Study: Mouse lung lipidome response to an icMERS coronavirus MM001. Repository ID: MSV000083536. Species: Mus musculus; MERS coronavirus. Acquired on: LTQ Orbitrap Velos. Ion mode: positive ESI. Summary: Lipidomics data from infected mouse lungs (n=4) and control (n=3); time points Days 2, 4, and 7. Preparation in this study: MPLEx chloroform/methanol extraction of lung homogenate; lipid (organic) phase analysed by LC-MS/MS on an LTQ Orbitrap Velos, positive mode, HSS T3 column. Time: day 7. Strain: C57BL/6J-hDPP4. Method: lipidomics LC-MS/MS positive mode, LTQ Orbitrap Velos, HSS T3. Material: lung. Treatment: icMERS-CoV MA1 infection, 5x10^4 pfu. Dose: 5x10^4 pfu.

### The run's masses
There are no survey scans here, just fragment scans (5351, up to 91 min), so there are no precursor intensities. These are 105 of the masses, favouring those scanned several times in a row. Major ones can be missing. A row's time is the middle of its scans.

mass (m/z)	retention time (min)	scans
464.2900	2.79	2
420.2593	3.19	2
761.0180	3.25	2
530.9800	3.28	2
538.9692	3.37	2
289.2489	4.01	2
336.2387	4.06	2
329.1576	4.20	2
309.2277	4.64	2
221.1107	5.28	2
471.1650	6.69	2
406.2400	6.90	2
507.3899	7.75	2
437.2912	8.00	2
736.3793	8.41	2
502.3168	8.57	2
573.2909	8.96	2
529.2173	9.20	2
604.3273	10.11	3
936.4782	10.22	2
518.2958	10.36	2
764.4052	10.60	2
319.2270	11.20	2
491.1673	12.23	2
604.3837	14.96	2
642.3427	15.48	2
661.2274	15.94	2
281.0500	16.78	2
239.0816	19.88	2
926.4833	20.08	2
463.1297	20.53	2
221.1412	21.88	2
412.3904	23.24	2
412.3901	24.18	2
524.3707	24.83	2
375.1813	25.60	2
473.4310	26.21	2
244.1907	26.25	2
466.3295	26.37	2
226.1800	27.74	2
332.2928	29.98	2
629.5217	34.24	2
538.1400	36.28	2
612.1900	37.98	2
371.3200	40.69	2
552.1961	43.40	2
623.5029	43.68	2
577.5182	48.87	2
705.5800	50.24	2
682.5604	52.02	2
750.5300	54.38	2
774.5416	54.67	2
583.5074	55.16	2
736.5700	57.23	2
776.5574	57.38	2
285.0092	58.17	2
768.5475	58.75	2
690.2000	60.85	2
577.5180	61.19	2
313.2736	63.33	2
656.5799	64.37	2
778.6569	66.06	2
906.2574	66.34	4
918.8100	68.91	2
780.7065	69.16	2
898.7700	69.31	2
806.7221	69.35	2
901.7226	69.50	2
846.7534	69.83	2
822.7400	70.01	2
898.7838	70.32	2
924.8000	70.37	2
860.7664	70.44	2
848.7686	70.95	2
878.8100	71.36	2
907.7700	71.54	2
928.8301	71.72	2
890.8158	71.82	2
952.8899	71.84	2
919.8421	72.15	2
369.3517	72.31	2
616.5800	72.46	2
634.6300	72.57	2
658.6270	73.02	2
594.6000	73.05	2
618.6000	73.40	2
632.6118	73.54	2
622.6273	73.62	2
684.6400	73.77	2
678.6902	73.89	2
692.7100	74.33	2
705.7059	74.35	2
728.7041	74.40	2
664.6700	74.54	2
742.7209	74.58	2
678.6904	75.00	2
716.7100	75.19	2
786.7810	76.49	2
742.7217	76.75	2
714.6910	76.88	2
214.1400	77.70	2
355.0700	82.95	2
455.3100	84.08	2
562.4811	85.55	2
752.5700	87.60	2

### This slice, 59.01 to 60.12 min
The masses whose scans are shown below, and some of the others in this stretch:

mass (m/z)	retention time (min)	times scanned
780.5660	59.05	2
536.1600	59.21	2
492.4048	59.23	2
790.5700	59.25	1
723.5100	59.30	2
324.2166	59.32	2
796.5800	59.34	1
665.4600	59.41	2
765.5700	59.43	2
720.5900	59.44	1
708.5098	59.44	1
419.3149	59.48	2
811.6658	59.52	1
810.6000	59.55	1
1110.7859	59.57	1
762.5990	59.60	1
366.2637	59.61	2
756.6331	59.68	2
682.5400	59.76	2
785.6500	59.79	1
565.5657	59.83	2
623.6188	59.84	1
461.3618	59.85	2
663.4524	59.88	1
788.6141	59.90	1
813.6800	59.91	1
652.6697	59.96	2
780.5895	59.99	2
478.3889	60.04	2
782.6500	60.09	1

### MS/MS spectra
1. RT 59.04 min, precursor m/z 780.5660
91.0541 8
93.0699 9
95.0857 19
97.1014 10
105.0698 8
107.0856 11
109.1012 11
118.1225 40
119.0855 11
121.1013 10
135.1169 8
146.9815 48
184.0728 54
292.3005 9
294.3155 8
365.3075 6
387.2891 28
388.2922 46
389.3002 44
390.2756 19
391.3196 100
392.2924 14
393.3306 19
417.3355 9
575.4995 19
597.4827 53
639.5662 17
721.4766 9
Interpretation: By mass alone: 135.1169 C10H15+, 121.1013 C9H13+, 119.0855 C9H11+, 118.1225 C6H16NO+, 109.1012 C8H13+, 107.0856 C8H11+, 105.0698 C8H9+, 97.1014 C7H13+, 95.0857 C7H11+, 93.0699 C7H9+, 91.0541 C7H7+.

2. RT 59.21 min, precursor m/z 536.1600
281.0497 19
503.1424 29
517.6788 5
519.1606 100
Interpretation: Reads as siloxane background ion. This scan alone may not settle the call.

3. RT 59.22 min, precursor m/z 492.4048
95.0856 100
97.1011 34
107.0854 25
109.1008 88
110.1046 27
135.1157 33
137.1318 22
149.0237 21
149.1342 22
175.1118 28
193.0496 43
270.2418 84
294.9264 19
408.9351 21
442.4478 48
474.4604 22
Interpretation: Tentative composition C30H54NO4+.
Structure candidates for C30H50O4 [M+NH4]+, most likely first: 0.16 CC(C)CCCC(C)C1CCC2C3CCC4CC(OC(=O)CC(=O)O)CCC4(C)C3CCC12C; 0.84 not listed
Peak formulas, by exact mass: 95.0856 C7H11+; 97.1011 C7H13+; 107.0854 C8H11+; 109.1008 C8H13+; 137.1318 C10H17+; 149.0237 C8H5O3+; 175.1118 C12H15O+; 193.0496 C10H9O4+; 270.2418 C16H32NO2+

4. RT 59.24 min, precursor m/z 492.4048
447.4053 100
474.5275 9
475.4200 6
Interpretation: Formula candidates: C30H54NO4+, score 0.38.

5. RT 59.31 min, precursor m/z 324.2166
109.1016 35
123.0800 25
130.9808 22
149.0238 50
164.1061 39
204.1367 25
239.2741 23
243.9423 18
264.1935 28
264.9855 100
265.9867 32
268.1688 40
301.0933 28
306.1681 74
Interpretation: Tentative composition C18H30NO4+.

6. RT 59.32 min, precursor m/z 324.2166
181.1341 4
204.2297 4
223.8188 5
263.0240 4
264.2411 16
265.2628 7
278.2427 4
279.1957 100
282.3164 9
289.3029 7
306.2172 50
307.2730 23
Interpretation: Tentative composition C18H30NO4+.
Peak formulas, by exact mass: 279.1957 C17H27O3+ loss of CH3NO

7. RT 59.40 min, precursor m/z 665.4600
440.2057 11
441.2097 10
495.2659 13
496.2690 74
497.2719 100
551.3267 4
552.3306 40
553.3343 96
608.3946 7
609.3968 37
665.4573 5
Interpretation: Precursor loses C4H8 to 609.3968. Formula candidates: C38H65O9+, score 0.22.

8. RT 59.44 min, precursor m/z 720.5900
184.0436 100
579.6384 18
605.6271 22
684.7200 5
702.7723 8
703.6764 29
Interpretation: Tentative composition C40H83NO7P+. Class: Glycerophospholipids.

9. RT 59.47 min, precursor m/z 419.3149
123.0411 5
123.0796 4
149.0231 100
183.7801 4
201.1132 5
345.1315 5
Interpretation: The ion is C26H43O4+. Class: Benzene and substituted derivatives.
Structure candidates for C26H42O4 [M+H]+, most likely first: 0.07 Diisononyl phthalate, CC(C)CCCCCCOC(=O)c1ccccc1C(=O)OCCCCCCC(C)C; 0.05 Octyl decyl phthalate, CCCCCCCCCCOC(=O)c1ccccc1C(=O)OCCCCCCCC; 0.04 1-O-dodecyl 2-O-(4-methylpentyl) benzene-1,2-dicarboxylate, CCCCCCCCCCCCOC(=O)c1ccccc1C(=O)OCCCC(C)C; 0.84 not listed
Peak formulas, by exact mass: 123.0796 C8H11O+; 149.0231 C8H5O3+; 201.1132 C10H17O4+

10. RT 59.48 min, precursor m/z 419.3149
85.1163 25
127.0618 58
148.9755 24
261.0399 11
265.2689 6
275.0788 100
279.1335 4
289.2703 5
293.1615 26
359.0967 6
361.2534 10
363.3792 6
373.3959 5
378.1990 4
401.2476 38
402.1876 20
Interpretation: The ion is C26H43O4+. This scan alone may not settle the call. Some main peaks are unassigned, so the spectrum may be mixed.

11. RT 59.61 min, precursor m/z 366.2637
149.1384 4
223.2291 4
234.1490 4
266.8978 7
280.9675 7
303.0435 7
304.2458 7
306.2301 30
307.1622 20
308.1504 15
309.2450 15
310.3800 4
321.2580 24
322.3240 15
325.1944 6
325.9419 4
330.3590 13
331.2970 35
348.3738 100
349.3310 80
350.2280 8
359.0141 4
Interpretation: Tentative composition C21H36NO4+. Some main peaks are unassigned, so the spectrum may be mixed.

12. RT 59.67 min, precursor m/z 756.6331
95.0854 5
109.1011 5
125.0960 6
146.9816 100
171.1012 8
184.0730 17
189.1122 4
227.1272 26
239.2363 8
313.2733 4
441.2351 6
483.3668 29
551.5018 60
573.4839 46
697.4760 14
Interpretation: Tentative composition C44H86NO8+. Some main peaks are unassigned, so the spectrum may be mixed.

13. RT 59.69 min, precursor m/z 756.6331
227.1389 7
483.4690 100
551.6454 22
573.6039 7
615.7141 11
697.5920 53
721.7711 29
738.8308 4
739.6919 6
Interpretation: Tentative composition C44H86NO8+. This scan alone may not settle the call.

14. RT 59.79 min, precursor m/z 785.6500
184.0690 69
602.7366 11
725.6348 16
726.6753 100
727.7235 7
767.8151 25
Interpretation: Tentative composition C45H90N2O6P+.

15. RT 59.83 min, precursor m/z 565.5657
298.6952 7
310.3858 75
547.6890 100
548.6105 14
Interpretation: The ion is C36H73N2O2+. This scan alone may not settle the call. Some main peaks are unassigned, so the spectrum may be mixed.

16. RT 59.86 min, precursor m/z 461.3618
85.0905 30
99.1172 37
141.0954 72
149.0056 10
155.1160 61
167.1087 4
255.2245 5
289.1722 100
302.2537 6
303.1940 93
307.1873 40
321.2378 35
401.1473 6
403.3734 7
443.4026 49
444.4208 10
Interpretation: The ion is C29H49O4+. This scan alone may not settle the call. Some main peaks are unassigned, so the spectrum may be mixed.

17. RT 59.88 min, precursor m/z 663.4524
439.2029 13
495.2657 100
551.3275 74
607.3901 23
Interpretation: [M+H]+ of C42H63O4P, probably Tris(2,4-di-tert-butylphenyl)phosphate, CC(C)(C)c1ccc(OP(=O)(Oc2ccc(C(C)(C)C)cc2C(C)(C)C)Oc2ccc(C(C)(C)C)cc2C(C)(C)C)c(C(C)(C)C)c1. Class: Organic phosphoric acids and derivatives.
Structure candidates for C42H63O4P [M+H]+, most likely first: 0.80 Tris(2,4-di-tert-butylphenyl)phosphate, CC(C)(C)c1ccc(OP(=O)(Oc2ccc(C(C)(C)C)cc2C(C)(C)C)Oc2ccc(C(C)(C)C)cc2C(C)(C)C)c(C(C)(C)C)c1; 0.04 tris(3,5-ditert-butylphenyl) phosphate, CC(C)(C)c1cc(OP(=O)(Oc2cc(C(C)(C)C)cc(C(C)(C)C)c2)Oc2cc(C(C)(C)C)cc(C(C)(C)C)c2)cc(C(C)(C)C)c1; 0.16 not listed
Peak formulas, by exact mass: 439.2029 C26H32O4P+; 495.2657 C30H40O4P+; 551.3275 C34H48O4P+; 607.3901 C38H56O4P+ loss of C4H8

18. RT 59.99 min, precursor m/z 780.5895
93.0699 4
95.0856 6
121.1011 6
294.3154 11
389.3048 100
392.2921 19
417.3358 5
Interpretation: The ion is C45H83NO7P+. Class: Glycerophospholipids.
Peak formulas, by exact mass: 93.0699 C7H9+; 95.0856 C7H11+; 121.1011 C9H13+; 294.3154 C20H40N+; 389.3048 C25H41O3+; 392.2921 C20H43NO4P+; 417.3358 C27H45O3+

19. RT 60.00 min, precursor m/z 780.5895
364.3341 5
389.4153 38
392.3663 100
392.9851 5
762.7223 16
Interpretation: Likely the lipid PE 40:3 (C45H84NO8P, [M+H-H2O]+).
Peak formulas, by exact mass: 389.4153 C28H53+

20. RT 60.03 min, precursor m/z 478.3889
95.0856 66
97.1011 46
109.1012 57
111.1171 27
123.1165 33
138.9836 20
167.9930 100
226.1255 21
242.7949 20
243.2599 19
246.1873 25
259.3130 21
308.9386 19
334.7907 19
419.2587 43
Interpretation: Tentative composition C29H52NO4+.

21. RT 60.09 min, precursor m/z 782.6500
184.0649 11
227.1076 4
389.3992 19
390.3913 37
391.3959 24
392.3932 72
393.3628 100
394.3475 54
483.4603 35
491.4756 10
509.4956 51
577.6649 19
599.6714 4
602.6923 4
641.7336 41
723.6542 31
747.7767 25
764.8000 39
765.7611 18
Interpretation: Tentative composition C46H88NO8+.

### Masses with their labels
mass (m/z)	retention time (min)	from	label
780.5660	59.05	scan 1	unknown
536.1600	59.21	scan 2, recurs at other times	probably a siloxane background ion (perhaps background, or a peak's tail)
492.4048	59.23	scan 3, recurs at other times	tentatively C30H54NO4+ (perhaps background, or a peak's tail)
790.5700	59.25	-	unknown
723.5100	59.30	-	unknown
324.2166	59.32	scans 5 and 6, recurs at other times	tentatively C18H30NO4+ (perhaps background, or a peak's tail)
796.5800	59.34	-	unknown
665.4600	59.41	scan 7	unknown
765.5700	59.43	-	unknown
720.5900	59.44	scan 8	tentatively C40H83NO7P+
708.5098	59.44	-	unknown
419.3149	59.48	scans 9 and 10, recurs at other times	C26H43O4+ (perhaps background, or a peak's tail)
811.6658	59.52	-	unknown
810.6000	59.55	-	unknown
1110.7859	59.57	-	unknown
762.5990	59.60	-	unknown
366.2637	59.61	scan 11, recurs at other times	tentatively C21H36NO4+ (the spectrum may be mixed) (perhaps background, or a peak's tail)
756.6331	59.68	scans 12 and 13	tentatively C44H86NO8+ (the spectrum may be mixed)
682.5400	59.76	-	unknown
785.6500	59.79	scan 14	tentatively C45H90N2O6P+
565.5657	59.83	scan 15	probably C36H73N2O2+ (the spectrum may be mixed)
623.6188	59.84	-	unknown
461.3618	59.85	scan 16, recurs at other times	probably C29H49O4+ (the spectrum may be mixed) (perhaps background, or a peak's tail)
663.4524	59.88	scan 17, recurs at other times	likely Tris(2,4-di-tert-butylphenyl)phosphate, C42H63O4P [M+H]+, usually a lab contaminant (perhaps background, or a peak's tail)
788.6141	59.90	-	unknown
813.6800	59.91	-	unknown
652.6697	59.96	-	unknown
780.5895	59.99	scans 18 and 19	likely PE 40:3, C45H84NO8P [M+H-H2O]+
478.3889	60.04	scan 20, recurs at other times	tentatively C29H52NO4+ (perhaps background, or a peak's tail)
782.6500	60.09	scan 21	tentatively C46H88NO8+